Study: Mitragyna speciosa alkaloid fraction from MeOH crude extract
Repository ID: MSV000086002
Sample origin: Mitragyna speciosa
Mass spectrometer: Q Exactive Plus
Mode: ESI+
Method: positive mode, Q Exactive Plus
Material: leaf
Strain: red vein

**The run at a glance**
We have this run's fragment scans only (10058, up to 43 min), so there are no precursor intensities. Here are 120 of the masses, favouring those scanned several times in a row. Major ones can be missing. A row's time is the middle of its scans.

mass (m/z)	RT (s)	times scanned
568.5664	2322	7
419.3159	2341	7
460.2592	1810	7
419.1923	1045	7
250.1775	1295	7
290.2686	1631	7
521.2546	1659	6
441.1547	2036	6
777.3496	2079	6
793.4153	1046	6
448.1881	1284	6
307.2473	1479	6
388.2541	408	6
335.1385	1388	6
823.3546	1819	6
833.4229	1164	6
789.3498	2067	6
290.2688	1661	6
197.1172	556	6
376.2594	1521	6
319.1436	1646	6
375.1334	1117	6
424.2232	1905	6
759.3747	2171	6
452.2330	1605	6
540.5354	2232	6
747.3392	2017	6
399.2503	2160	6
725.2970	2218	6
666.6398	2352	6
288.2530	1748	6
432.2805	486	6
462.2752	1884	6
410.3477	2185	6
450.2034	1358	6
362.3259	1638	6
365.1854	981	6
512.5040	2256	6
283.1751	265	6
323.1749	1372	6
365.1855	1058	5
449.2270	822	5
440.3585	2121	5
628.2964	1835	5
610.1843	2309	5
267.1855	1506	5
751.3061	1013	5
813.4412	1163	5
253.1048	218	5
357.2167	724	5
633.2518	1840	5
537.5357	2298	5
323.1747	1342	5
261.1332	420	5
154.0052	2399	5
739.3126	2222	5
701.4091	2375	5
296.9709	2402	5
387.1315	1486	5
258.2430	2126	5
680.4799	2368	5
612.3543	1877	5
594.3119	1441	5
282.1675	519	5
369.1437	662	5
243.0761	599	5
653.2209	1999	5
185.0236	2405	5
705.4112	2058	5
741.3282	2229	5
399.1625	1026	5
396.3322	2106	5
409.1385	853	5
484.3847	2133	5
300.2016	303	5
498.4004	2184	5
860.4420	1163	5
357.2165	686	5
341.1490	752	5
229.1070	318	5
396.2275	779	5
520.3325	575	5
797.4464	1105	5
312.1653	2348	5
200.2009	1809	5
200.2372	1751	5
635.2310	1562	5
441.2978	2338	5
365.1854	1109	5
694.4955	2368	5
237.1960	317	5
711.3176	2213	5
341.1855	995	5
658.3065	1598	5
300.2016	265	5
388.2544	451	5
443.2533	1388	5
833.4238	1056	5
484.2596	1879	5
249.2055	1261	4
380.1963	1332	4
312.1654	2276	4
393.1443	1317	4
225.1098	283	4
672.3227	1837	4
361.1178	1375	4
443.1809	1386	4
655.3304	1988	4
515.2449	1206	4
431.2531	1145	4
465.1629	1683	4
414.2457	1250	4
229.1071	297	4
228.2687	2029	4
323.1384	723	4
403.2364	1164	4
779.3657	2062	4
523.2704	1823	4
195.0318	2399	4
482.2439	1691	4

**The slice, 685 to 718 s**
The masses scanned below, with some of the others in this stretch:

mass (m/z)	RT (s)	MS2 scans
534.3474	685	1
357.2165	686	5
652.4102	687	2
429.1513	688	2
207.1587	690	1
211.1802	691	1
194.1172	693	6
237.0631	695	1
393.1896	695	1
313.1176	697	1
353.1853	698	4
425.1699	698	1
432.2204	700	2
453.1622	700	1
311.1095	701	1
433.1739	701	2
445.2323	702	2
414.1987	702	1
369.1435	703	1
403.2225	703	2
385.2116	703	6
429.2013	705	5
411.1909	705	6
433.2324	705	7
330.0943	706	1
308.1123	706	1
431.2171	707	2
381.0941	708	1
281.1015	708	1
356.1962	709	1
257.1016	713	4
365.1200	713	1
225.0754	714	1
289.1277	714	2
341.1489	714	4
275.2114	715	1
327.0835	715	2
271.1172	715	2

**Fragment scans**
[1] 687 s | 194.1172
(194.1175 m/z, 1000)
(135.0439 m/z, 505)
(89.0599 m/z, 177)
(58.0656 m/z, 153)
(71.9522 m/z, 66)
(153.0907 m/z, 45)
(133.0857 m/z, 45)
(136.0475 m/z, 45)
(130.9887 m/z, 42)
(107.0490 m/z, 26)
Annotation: Best ion formula, uncertain: C11H16NO2+. This spectrum alone may not be enough to confirm it.
Ranked candidates: (4-carboxyphenyl)methyl-trimethylazanium, C[N+](C)(C)Cc1ccc(C(=O)O)cc1 as [M]+ (18%); (3-carboxyphenyl)methyl-trimethylazanium, C[N+](C)(C)Cc1cccc(C(=O)O)c1 as [M]+ (13%); 1,3-Benzodioxolylbutanamine, CCC(N)Cc1ccc2c(c1)OCO2 as [M+H]+ (4%); not listed (65%)
Annotated peaks: 194.1175 = C11H16NO2+ precursor; 153.0907 = C9H13O2+ (loss of C2H3N); 135.0439 = C8H7O2+ (loss of C3H9N); 107.0490 = C7H7O+ (loss of C4H9NO); 58.0656 = C3H8N+

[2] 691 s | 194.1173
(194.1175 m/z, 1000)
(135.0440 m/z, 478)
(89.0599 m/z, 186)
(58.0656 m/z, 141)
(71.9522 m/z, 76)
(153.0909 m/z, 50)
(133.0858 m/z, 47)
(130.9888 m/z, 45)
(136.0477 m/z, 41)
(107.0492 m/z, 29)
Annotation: Best ion formula, uncertain: C11H16NO2+. May be an in-source fragment.
Annotated peaks: 194.1175 = C11H16NO2+ precursor; 153.0909 = C9H13O2+ (loss of C2H3N); 135.0440 = C8H7O2+ (loss of C3H9N); 107.0492 = C7H7O+ (loss of C4H9NO); 58.0656 = C3H8N+

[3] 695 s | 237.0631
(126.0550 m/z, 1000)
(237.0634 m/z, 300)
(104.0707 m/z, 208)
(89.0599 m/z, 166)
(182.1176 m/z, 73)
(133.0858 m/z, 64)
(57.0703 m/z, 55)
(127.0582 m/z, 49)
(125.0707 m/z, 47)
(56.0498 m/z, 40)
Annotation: Small ions: 104.0707 C4H10NO2+, 89.0599 C4H9O2+, 57.0703 C4H9+. Formula: undetermined. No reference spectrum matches.

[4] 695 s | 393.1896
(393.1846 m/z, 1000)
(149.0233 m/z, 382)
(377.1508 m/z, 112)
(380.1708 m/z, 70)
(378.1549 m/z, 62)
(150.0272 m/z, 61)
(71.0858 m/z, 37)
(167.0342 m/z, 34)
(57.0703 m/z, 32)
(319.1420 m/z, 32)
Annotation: Small ions: 71.0858 C5H11+, 57.0703 C4H9+. Formula: undetermined. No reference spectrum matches.

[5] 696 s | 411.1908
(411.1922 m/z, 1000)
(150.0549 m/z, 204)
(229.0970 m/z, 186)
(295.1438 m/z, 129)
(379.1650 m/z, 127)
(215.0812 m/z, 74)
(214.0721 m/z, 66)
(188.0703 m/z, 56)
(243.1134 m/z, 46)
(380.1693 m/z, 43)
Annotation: C23H27N2O5+; most likely C23H26N2O5 as [M+H]+. No structure assigned.
Annotated peaks: 411.1922 = C23H27N2O5+ precursor; 379.1650 = C22H23N2O4+ (loss of CH4O); 295.1438 = C18H19N2O2+; 243.1134 = C14H15N2O2+; 229.0970 = C13H13N2O2+; 215.0812 = C12H11N2O2+; 214.0721 = C9H12NO5+; 188.0703 = C11H10NO2+; 150.0549 = C8H8NO2+

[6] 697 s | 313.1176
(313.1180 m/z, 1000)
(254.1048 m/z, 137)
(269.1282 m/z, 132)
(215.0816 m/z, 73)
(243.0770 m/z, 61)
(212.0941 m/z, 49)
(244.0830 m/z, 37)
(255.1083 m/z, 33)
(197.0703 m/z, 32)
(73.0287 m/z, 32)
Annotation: Best ion formula, uncertain: C17H17N2O4+.
Ranked candidates for C17H16N2O4 [M+H]+: COc1ccc(OC)c(-n2c(C)nc3cc(C(=O)O)ccc32)c1 (17%); not listed (83%)
Annotated peaks: 313.1180 = C17H17N2O4+ precursor; 269.1282 = C16H17N2O2+ (loss of CO2); 254.1048 = C15H14N2O2+•; 244.0830 = C13H12N2O3+•; 243.0770 = C13H11N2O3+ (loss of C4H6O); 215.0816 = C12H11N2O2+ (loss of C5H6O2); 212.0941 = C13H12N2O+•; 197.0703 = C12H9N2O+; 73.0287 = C3H5O2+

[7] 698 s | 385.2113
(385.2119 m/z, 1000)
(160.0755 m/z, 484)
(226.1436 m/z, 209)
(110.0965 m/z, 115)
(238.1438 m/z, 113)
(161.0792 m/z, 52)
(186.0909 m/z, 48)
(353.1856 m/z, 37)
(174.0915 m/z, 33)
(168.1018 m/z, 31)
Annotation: Ion formula C22H29N2O4+; adduct and structure open. Likely class: Corynanthean-type alkaloids.
Annotated peaks: 385.2119 = C22H29N2O4+ precursor; 353.1856 = C21H25N2O3+ (loss of CH4O); 238.1438 = C13H20NO3+; 226.1436 = C12H20NO3+; 186.0909 = C12H12NO+; 174.0915 = C11H12NO+; 168.1018 = C9H14NO2+; 160.0755 = C10H10NO+; 110.0965 = C7H12N+

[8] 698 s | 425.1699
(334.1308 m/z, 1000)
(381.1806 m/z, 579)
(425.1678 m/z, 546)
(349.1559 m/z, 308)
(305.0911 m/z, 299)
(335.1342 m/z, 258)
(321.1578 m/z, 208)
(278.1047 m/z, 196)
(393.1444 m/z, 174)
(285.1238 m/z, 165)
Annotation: Precursor loses CH4O to 393.1444, CO2 to 381.1806. Formula candidates: C23H25N2O6+, score 0.46. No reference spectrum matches.

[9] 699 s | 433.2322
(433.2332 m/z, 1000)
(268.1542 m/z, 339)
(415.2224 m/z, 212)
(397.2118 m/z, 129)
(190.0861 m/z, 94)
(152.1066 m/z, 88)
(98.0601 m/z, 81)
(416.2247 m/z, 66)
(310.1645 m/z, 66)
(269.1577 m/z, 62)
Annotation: C23H33N2O6+; most likely C23H32N2O6 as [M+H]+. No structure assigned.
Ranked candidates for C23H32N2O6 [M+H]+: CCC1CN2CCC3(O)c4c(cccc4OC)NC3(O)C2CC1C(=COC)C(=O)OC (18%); not listed (82%)
Annotated peaks: 433.2332 = C23H33N2O6+ precursor; 415.2224 = C23H31N2O5+ (loss of H2O); 397.2118 = C23H29N2O4+ (loss of 2 H2O); 310.1645 = C16H24NO5+; 268.1542 = C14H22NO4+; 190.0861 = C11H12NO2+; 152.1066 = C9H14NO+; 98.0601 = C5H8NO+

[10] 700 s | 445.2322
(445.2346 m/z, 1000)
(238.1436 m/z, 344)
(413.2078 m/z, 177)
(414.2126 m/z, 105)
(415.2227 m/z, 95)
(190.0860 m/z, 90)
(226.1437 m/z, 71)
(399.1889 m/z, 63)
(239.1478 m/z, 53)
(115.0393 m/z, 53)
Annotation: Best ion formula, uncertain: C24H33N2O6+.
Annotated peaks: 445.2346 = C24H33N2O6+ precursor; 415.2227 = C23H31N2O5+ (loss of CH2O); 414.2126 = C23H30N2O5+•; 413.2078 = C23H29N2O5+ (loss of CH4O); 238.1436 = C13H20NO3+; 226.1437 = C12H20NO3+; 190.0860 = C11H12NO2+; 115.0393 = C5H7O3+

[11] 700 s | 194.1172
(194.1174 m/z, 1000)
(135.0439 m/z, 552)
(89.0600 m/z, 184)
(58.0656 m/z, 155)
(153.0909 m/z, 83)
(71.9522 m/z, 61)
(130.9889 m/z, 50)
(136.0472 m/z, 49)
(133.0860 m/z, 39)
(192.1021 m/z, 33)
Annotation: Ion formula C11H16NO2+; adduct and structure open.
Ranked candidates for C11H16NO2 [M]+: (4-carboxyphenyl)methyl-trimethylazanium, C[N+](C)(C)Cc1ccc(C(=O)O)cc1 (15%); not listed (85%)
Annotated peaks: 194.1174 = C11H16NO2+ precursor; 153.0909 = C9H13O2+ (loss of C2H3N); 135.0439 = C8H7O2+ (loss of C3H9N); 58.0656 = C3H8N+

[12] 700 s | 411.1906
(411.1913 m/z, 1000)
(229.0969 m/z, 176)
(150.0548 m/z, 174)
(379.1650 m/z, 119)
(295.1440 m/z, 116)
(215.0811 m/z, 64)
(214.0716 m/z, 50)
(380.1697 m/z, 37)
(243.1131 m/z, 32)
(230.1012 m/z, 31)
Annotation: C23H27N2O5+; most likely C23H26N2O5 as [M+H]+. No structure assigned.
Annotated peaks: 411.1913 = C23H27N2O5+ precursor; 379.1650 = C22H23N2O4+ (loss of CH4O); 295.1440 = C18H19N2O2+; 243.1131 = C14H15N2O2+; 229.0969 = C13H13N2O2+; 215.0811 = C12H11N2O2+; 214.0716 = C9H12NO5+; 150.0548 = C8H8NO2+

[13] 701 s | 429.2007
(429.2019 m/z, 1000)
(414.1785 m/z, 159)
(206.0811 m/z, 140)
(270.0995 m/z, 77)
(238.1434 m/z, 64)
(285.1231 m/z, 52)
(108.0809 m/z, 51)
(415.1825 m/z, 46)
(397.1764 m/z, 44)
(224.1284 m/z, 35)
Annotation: C23H29N2O6+; most likely C23H28N2O6 as [M+H]+. No structure assigned. A better scan would help confirm this.
Annotated peaks: 429.2019 = C23H29N2O6+ precursor; 414.1785 = C22H26N2O6+•; 397.1764 = C22H25N2O5+ (loss of CH4O); 285.1231 = C16H17N2O3+; 270.0995 = C15H14N2O3+•; 238.1434 = C13H20NO3+; 224.1284 = C12H18NO3+; 206.0811 = C11H12NO3+; 108.0809 = C7H10N+

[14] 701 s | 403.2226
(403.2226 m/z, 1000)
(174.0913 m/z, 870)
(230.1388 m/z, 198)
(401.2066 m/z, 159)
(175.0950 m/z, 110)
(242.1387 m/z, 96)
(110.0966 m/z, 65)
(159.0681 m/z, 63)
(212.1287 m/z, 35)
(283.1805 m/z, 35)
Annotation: C22H31N2O5+; most likely C22H30N2O5 as [M+H]+. No structure assigned.
Annotated peaks: 403.2226 = C22H31N2O5+ precursor; 242.1387 = C12H20NO4+; 230.1388 = C11H20NO4+; 174.0913 = C11H12NO+; 110.0966 = C7H12N+

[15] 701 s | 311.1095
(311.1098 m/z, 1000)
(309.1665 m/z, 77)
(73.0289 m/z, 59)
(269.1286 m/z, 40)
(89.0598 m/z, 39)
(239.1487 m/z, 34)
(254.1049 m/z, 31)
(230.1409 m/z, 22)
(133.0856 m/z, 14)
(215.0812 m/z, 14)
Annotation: Small ions: 89.0598 C4H9O2+, 73.0289 C3H5O2+. Formula: undetermined. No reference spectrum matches.

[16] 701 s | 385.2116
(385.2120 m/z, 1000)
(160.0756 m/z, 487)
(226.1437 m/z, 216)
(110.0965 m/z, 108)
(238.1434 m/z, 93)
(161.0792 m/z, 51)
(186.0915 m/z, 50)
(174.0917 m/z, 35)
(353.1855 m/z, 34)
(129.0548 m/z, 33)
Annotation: Ion formula C22H29N2O4+; adduct and structure open. Likely class: Corynanthean-type alkaloids.
Annotated peaks: 385.2120 = C22H29N2O4+ precursor; 353.1855 = C21H25N2O3+ (loss of CH4O); 238.1434 = C13H20NO3+; 226.1437 = C12H20NO3+; 186.0915 = C12H12NO+; 174.0917 = C11H12NO+; 160.0756 = C10H10NO+; 129.0548 = C6H9O3+; 110.0965 = C7H12N+

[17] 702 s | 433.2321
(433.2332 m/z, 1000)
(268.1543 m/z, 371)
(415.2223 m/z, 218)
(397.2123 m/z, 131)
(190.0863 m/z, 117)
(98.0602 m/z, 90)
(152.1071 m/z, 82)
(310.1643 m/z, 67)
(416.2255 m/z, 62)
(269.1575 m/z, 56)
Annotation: C23H33N2O6+; most likely C23H32N2O6 as [M+H]+. No structure assigned. Likely class: Indoles and derivatives.
Ranked candidates for C23H32N2O6 [M+H]+: CCC1CN2CCC3(O)c4c(cccc4OC)NC3(O)C2CC1C(=COC)C(=O)OC (18%); not listed (82%)
Annotated peaks: 433.2332 = C23H33N2O6+ precursor; 415.2223 = C23H31N2O5+ (loss of H2O); 397.2123 = C23H29N2O4+ (loss of 2 H2O); 310.1643 = C16H24NO5+; 268.1543 = C14H22NO4+; 190.0863 = C11H12NO2+; 152.1071 = C9H14NO+; 98.0602 = C5H8NO+

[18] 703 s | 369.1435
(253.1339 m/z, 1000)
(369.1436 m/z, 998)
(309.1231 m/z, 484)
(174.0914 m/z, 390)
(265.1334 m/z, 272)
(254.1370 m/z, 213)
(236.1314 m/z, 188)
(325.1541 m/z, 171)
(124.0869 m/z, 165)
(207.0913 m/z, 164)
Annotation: Precursor loses CO2 to 325.1541, C2H4O2 to 309.1231, C6H10O5 to 207.0913. Formula: undetermined. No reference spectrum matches.

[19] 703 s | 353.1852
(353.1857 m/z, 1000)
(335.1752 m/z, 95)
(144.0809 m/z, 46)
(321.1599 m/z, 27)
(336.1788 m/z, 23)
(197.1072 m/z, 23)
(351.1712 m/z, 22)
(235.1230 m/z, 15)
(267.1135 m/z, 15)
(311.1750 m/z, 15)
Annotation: C21H25N2O3+; most likely C21H24N2O3 as [M+H]+. No structure assigned.
Annotated peaks: 353.1857 = C21H25N2O3+ precursor; 335.1752 = C21H23N2O2+ (loss of H2O); 321.1599 = C20H21N2O2+ (loss of CH4O); 311.1750 = C19H23N2O2+ (loss of C2H2O); 267.1135 = C16H15N2O2+ (loss of C5H10O); 235.1230 = C16H15N2+; 197.1072 = C13H13N2+; 144.0809 = C10H10N+

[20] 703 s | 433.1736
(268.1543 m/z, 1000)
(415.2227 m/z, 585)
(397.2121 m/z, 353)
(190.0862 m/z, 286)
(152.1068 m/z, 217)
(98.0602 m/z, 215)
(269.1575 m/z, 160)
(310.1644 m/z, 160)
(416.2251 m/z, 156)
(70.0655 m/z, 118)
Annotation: C23H26N2NaO5+; most likely C23H26N2O5 as [M+Na]+. No structure assigned. Another ion of the same compound would help confirm this.
Annotated peaks: 268.1543 = C14H22NO4+; 190.0862 = C11H12NO2+; 152.1068 = C9H14NO+; 98.0602 = C5H8NO+; 70.0655 = C4H8N+

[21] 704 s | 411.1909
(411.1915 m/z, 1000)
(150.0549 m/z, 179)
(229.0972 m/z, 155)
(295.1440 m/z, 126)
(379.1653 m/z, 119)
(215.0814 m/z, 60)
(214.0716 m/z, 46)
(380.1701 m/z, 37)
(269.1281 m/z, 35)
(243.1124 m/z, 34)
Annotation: C23H27N2O5+; most likely C23H26N2O5 as [M+H]+. No structure assigned.
Annotated peaks: 411.1915 = C23H27N2O5+ precursor; 379.1653 = C22H23N2O4+ (loss of CH4O); 295.1440 = C18H19N2O2+; 269.1281 = C16H17N2O2+; 243.1124 = C14H15N2O2+; 229.0972 = C13H13N2O2+; 215.0814 = C12H11N2O2+; 214.0716 = C9H12NO5+; 150.0549 = C8H8NO2+

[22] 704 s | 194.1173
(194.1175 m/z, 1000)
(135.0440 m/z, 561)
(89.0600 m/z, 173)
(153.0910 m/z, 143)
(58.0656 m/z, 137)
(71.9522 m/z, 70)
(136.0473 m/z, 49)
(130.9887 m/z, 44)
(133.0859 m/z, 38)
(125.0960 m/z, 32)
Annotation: Ion formula C11H16NO2+; adduct and structure open.
Ranked candidates: (3-carboxyphenyl)methyl-trimethylazanium, C[N+](C)(C)Cc1cccc(C(=O)O)c1 as [M]+ (22%); (4-carboxyphenyl)methyl-trimethylazanium, C[N+](C)(C)Cc1ccc(C(=O)O)cc1 as [M]+ (17%); 1,3-Benzodioxolylbutanamine, CCC(N)Cc1ccc2c(c1)OCO2 as [M+H]+ (11%); C[N+](C)(C)CC(=O)c1ccc(O)cc1 as [M]+ (in silico) (3%); not listed (47%)
Annotated peaks: 194.1175 = C11H16NO2+ precursor; 153.0910 = C9H13O2+ (loss of C2H3N); 135.0440 = C8H7O2+ (loss of C3H9N); 125.0960 = C8H13O+ (loss of C3H3NO); 58.0656 = C3H8N+

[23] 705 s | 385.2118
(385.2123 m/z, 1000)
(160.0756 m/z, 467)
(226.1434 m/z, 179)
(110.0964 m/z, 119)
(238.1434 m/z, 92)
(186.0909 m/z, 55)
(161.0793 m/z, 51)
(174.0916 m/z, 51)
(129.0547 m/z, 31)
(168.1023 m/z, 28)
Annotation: Ion formula C22H29N2O4+; adduct and structure open. Likely class: Corynanthean-type alkaloids.
Annotated peaks: 385.2123 = C22H29N2O4+ precursor; 238.1434 = C13H20NO3+; 226.1434 = C12H20NO3+; 186.0909 = C12H12NO+; 174.0916 = C11H12NO+; 168.1023 = C9H14NO2+; 160.0756 = C10H10NO+; 129.0547 = C6H9O3+; 110.0964 = C7H12N+

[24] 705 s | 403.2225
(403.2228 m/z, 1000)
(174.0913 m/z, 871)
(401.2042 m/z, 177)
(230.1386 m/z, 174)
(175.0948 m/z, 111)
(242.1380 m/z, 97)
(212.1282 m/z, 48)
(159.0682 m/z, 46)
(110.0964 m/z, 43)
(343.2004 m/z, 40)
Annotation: C22H31N2O5+; most likely C22H30N2O5 as [M+H]+. No structure assigned.
Annotated peaks: 403.2228 = C22H31N2O5+ precursor; 343.2004 = C20H27N2O3+ (loss of C2H4O2); 242.1380 = C12H20NO4+; 230.1386 = C11H20NO4+; 212.1282 = C11H18NO3+; 174.0913 = C11H12NO+; 110.0964 = C7H12N+

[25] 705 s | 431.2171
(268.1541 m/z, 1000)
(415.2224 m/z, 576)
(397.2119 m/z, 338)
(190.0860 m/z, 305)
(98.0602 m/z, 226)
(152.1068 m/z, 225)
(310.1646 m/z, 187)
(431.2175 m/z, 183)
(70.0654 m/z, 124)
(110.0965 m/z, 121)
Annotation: C23H31N2O6+; most likely C23H30N2O6 as [M+H]+. No structure assigned.
Annotated peaks: 431.2175 = C23H31N2O6+ precursor; 310.1646 = C16H24NO5+; 268.1541 = C14H22NO4+; 190.0860 = C11H12NO2+; 152.1068 = C9H14NO+; 110.0965 = C7H12N+; 98.0602 = C5H8NO+; 70.0654 = C4H8N+

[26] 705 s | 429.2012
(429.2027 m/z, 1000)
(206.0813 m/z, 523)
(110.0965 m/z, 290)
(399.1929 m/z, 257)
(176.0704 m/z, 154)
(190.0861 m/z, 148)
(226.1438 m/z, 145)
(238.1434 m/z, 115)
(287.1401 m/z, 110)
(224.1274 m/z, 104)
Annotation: C23H29N2O6+; most likely C23H28N2O6 as [M+H]+. No structure assigned.
Annotated peaks: 429.2027 = C23H29N2O6+ precursor; 399.1929 = C22H27N2O5+ (loss of CH2O); 287.1401 = C16H19N2O3+; 238.1434 = C13H20NO3+; 226.1438 = C12H20NO3+; 224.1274 = C12H18NO3+; 206.0813 = C11H12NO3+; 190.0861 = C11H12NO2+; 176.0704 = C10H10NO2+; 110.0965 = C7H12N+

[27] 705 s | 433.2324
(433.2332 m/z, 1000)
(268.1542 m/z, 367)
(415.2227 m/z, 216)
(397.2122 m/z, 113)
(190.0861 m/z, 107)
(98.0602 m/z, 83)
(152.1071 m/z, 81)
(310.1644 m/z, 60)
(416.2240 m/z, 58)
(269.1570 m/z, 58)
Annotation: C23H33N2O6+; most likely C23H32N2O6 as [M+H]+. No structure assigned.
Ranked candidates for C23H32N2O6 [M+H]+: CCC1CN2CCC3(O)c4c(cccc4OC)NC3(O)C2CC1C(=COC)C(=O)OC (18%); not listed (82%)
Annotated peaks: 433.2332 = C23H33N2O6+ precursor; 415.2227 = C23H31N2O5+ (loss of H2O); 397.2122 = C23H29N2O4+ (loss of 2 H2O); 310.1644 = C16H24NO5+; 268.1542 = C14H22NO4+; 190.0861 = C11H12NO2+; 152.1071 = C9H14NO+; 98.0602 = C5H8NO+

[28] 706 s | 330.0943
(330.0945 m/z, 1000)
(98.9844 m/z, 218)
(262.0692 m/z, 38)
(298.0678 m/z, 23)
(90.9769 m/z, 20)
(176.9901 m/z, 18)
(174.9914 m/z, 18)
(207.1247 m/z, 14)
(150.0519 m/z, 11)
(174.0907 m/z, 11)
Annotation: Best ion formula, uncertain: C15H17NNaO6+. Another ion of the same compound would help confirm this.
Annotated peaks: 330.0945 = C15H17NNaO6+ precursor; 298.0678 = C14H13NNaO5+ (loss of CH4O); 262.0692 = C11H13NNaO5+ (loss of C4H4O); 174.0907 = C11H12NO+; 150.0519 = C6H9NNaO2+

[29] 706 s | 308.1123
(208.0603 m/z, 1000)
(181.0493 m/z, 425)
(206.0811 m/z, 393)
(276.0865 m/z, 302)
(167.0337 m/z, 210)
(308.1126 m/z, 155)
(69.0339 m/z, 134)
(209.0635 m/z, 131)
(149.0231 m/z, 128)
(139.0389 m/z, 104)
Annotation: Best ion formula, uncertain: C15H18NO6+.
Annotated peaks: 308.1126 = C15H18NO6+ precursor; 276.0865 = C14H14NO5+ (loss of CH4O); 208.0603 = C10H10NO4+; 206.0811 = C11H12NO3+; 181.0493 = C9H9O4+; 167.0337 = C8H7O4+; 149.0231 = C8H5O3+; 139.0389 = C7H7O3+; 69.0339 = C4H5O+

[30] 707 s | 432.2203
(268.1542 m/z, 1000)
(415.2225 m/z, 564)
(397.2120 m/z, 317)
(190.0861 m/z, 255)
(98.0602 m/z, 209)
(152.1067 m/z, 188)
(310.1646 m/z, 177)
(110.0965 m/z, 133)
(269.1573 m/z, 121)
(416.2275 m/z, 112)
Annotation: C23H31N2O6+; most likely C23H30N2O6 as [M+H]+. No structure assigned. What was isolated is the M+1 isotope of that ion.

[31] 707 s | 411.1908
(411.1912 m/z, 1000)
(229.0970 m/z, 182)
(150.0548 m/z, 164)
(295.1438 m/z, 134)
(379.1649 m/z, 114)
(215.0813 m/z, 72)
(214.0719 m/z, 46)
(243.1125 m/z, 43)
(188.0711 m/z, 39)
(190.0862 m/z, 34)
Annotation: C23H27N2O5+; most likely C23H26N2O5 as [M+H]+. No structure assigned.
Annotated peaks: 411.1912 = C23H27N2O5+ precursor; 379.1649 = C22H23N2O4+ (loss of CH4O); 295.1438 = C18H19N2O2+; 243.1125 = C14H15N2O2+; 229.0970 = C13H13N2O2+; 215.0813 = C12H11N2O2+; 214.0719 = C9H12NO5+; 190.0862 = C11H12NO2+; 188.0711 = C11H10NO2+; 150.0548 = C8H8NO2+

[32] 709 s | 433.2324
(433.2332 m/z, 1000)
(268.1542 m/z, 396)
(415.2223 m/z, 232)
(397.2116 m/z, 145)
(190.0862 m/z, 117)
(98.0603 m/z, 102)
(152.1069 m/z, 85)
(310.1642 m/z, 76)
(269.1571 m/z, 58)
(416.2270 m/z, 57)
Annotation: C23H33N2O6+; most likely C23H32N2O6 as [M+H]+. No structure assigned. Likely class: Indoles and derivatives.
Ranked candidates for C23H32N2O6 [M+H]+: CCC1CN2CCC3(O)c4c(cccc4OC)NC3(O)C2CC1C(=COC)C(=O)OC (18%); not listed (82%)
Annotated peaks: 433.2332 = C23H33N2O6+ precursor; 415.2223 = C23H31N2O5+ (loss of H2O); 397.2116 = C23H29N2O4+ (loss of 2 H2O); 310.1642 = C16H24NO5+; 268.1542 = C14H22NO4+; 190.0862 = C11H12NO2+; 152.1069 = C9H14NO+; 98.0603 = C5H8NO+

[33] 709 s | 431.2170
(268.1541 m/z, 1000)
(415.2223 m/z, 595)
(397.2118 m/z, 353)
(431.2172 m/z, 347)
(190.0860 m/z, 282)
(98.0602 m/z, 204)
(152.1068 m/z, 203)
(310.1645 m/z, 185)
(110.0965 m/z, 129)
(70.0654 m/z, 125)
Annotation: C23H31N2O6+; most likely C23H30N2O6 as [M+H]+. No structure assigned.
Annotated peaks: 431.2172 = C23H31N2O6+ precursor; 310.1645 = C16H24NO5+; 268.1541 = C14H22NO4+; 190.0860 = C11H12NO2+; 152.1068 = C9H14NO+; 110.0965 = C7H12N+; 98.0602 = C5H8NO+; 70.0654 = C4H8N+

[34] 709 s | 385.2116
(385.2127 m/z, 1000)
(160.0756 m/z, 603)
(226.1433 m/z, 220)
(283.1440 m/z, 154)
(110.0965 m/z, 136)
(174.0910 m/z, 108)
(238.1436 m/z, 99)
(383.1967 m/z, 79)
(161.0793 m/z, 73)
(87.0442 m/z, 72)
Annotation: Ion formula C22H29N2O4+; adduct and structure open. Likely class: Corynanthean-type alkaloids.
Annotated peaks: 385.2127 = C22H29N2O4+ precursor; 283.1440 = C17H19N2O2+; 238.1436 = C13H20NO3+; 226.1433 = C12H20NO3+; 174.0910 = C11H12NO+; 160.0756 = C10H10NO+; 110.0965 = C7H12N+; 87.0442 = C4H7O2+

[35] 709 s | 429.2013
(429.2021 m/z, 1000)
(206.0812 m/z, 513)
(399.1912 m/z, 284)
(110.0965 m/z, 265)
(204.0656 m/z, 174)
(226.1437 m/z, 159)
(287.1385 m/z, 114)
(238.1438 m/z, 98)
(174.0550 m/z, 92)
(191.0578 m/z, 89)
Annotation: C23H29N2O6+; most likely C23H28N2O6 as [M+H]+. No structure assigned.
Annotated peaks: 429.2021 = C23H29N2O6+ precursor; 399.1912 = C22H27N2O5+ (loss of CH2O); 287.1385 = C16H19N2O3+; 238.1438 = C13H20NO3+; 226.1437 = C12H20NO3+; 206.0812 = C11H12NO3+; 204.0656 = C11H10NO3+; 191.0578 = C10H9NO3+•; 174.0550 = C10H8NO2+; 110.0965 = C7H12N+

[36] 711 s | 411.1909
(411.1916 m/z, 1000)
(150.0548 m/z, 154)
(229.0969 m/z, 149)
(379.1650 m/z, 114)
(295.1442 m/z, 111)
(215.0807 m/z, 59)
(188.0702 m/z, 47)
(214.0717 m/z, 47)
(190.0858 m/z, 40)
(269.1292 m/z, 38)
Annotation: C23H27N2O5+; most likely C23H26N2O5 as [M+H]+. No structure assigned.
Annotated peaks: 411.1916 = C23H27N2O5+ precursor; 379.1650 = C22H23N2O4+ (loss of CH4O); 295.1442 = C18H19N2O2+; 269.1292 = C16H17N2O2+; 229.0969 = C13H13N2O2+; 215.0807 = C12H11N2O2+; 214.0717 = C9H12NO5+; 190.0858 = C11H12NO2+; 188.0702 = C11H10NO2+; 150.0548 = C8H8NO2+

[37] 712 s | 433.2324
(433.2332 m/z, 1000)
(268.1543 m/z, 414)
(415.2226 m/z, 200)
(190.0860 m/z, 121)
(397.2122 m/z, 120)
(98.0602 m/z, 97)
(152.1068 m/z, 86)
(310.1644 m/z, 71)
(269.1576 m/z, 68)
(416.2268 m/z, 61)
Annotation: C23H33N2O6+; most likely C23H32N2O6 as [M+H]+. No structure assigned. Likely class: Indoles and derivatives.
Ranked candidates for C23H32N2O6 [M+H]+: CCC1CN2CCC3(O)c4c(cccc4OC)NC3(O)C2CC1C(=COC)C(=O)OC (18%); not listed (82%)
Annotated peaks: 433.2332 = C23H33N2O6+ precursor; 415.2226 = C23H31N2O5+ (loss of H2O); 397.2122 = C23H29N2O4+ (loss of 2 H2O); 310.1644 = C16H24NO5+; 268.1543 = C14H22NO4+; 190.0860 = C11H12NO2+; 152.1068 = C9H14NO+; 98.0602 = C5H8NO+

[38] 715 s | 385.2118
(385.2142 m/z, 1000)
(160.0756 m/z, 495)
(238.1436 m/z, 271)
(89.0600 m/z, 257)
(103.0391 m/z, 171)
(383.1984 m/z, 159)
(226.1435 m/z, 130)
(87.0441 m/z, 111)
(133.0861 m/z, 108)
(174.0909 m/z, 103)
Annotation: Best ion formula, uncertain: C22H29N2O4+.
Annotated peaks: 385.2142 = C22H29N2O4+ precursor; 238.1436 = C13H20NO3+; 226.1435 = C12H20NO3+; 174.0909 = C11H12NO+; 160.0756 = C10H10NO+; 103.0391 = C4H7O3+; 87.0441 = C4H7O2+

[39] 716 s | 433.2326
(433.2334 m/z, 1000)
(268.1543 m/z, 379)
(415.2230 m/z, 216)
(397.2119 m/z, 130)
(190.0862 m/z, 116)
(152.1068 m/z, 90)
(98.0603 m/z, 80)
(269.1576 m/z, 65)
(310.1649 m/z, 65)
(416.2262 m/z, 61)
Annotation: C23H33N2O6+; most likely C23H32N2O6 as [M+H]+. No structure assigned. Likely class: Indoles and derivatives.
Ranked candidates for C23H32N2O6 [M+H]+: CCC1CN2CCC3(O)c4c(cccc4OC)NC3(O)C2CC1C(=COC)C(=O)OC (18%); not listed (82%)
Annotated peaks: 433.2334 = C23H33N2O6+ precursor; 415.2230 = C23H31N2O5+ (loss of H2O); 397.2119 = C23H29N2O4+ (loss of 2 H2O); 310.1649 = C16H24NO5+; 268.1543 = C14H22NO4+; 190.0862 = C11H12NO2+; 152.1068 = C9H14NO+; 98.0603 = C5H8NO+

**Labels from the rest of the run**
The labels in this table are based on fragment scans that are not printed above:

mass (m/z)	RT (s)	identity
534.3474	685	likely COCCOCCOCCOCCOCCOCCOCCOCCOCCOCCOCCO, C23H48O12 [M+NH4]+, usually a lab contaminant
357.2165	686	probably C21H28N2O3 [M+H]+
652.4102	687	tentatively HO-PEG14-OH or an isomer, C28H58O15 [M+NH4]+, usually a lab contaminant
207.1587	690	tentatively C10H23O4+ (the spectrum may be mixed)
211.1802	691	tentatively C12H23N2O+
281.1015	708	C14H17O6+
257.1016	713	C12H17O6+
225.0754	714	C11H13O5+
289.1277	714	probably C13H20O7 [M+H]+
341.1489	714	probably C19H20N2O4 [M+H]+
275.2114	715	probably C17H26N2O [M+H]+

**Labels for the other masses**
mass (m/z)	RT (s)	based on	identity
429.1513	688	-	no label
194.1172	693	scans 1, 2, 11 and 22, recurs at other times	tentatively C11H16NO2+ (perhaps background, or a peak's tail)
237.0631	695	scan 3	no label
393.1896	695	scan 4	no label
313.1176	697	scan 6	tentatively C17H17N2O4+
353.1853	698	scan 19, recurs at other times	probably C21H24N2O3 [M+H]+ (perhaps background, or a peak's tail)
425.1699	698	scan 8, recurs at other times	no label (perhaps background, or a peak's tail)
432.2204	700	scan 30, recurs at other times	perhaps an isotope peak of C23H31N2O6+ (perhaps background, or a peak's tail)
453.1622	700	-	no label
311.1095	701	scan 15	no label
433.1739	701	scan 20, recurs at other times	probably C23H26N2O5 [M+Na]+ (perhaps background, or a peak's tail)
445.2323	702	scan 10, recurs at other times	tentatively C24H33N2O6+ (perhaps background, or a peak's tail)
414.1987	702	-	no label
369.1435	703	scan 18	no label
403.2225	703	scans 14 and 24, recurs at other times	probably C22H30N2O5 [M+H]+ (perhaps background, or a peak's tail)
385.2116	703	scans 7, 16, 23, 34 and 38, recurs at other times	C22H29N2O4+ (perhaps background, or a peak's tail)
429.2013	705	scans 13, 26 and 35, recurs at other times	probably C23H28N2O6 [M+H]+ (perhaps background, or a peak's tail)
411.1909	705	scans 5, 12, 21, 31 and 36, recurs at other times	probably C23H26N2O5 [M+H]+ (perhaps background, or a peak's tail)
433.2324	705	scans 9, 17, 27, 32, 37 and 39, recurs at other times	probably C23H32N2O6 [M+H]+ (perhaps background, or a peak's tail)
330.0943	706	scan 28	tentatively C15H17NNaO6+
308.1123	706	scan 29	tentatively C15H18NO6+
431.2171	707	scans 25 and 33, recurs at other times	probably C23H30N2O6 [M+H]+ (perhaps background, or a peak's tail)
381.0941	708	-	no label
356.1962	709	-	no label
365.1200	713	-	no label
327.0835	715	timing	probably [M+K]+ of the molecule that gives 289.1277 (C13H20O7)
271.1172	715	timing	probably [M+H-H2O]+ of the molecule that gives 289.1277 (C13H20O7)

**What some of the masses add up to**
- At 714 s, 3 masses probably come from one molecule, C13H20O7: 289.1277 [M+H]+, 327.0835 [M+K]+ and 271.1172 [M+H-H2O]+.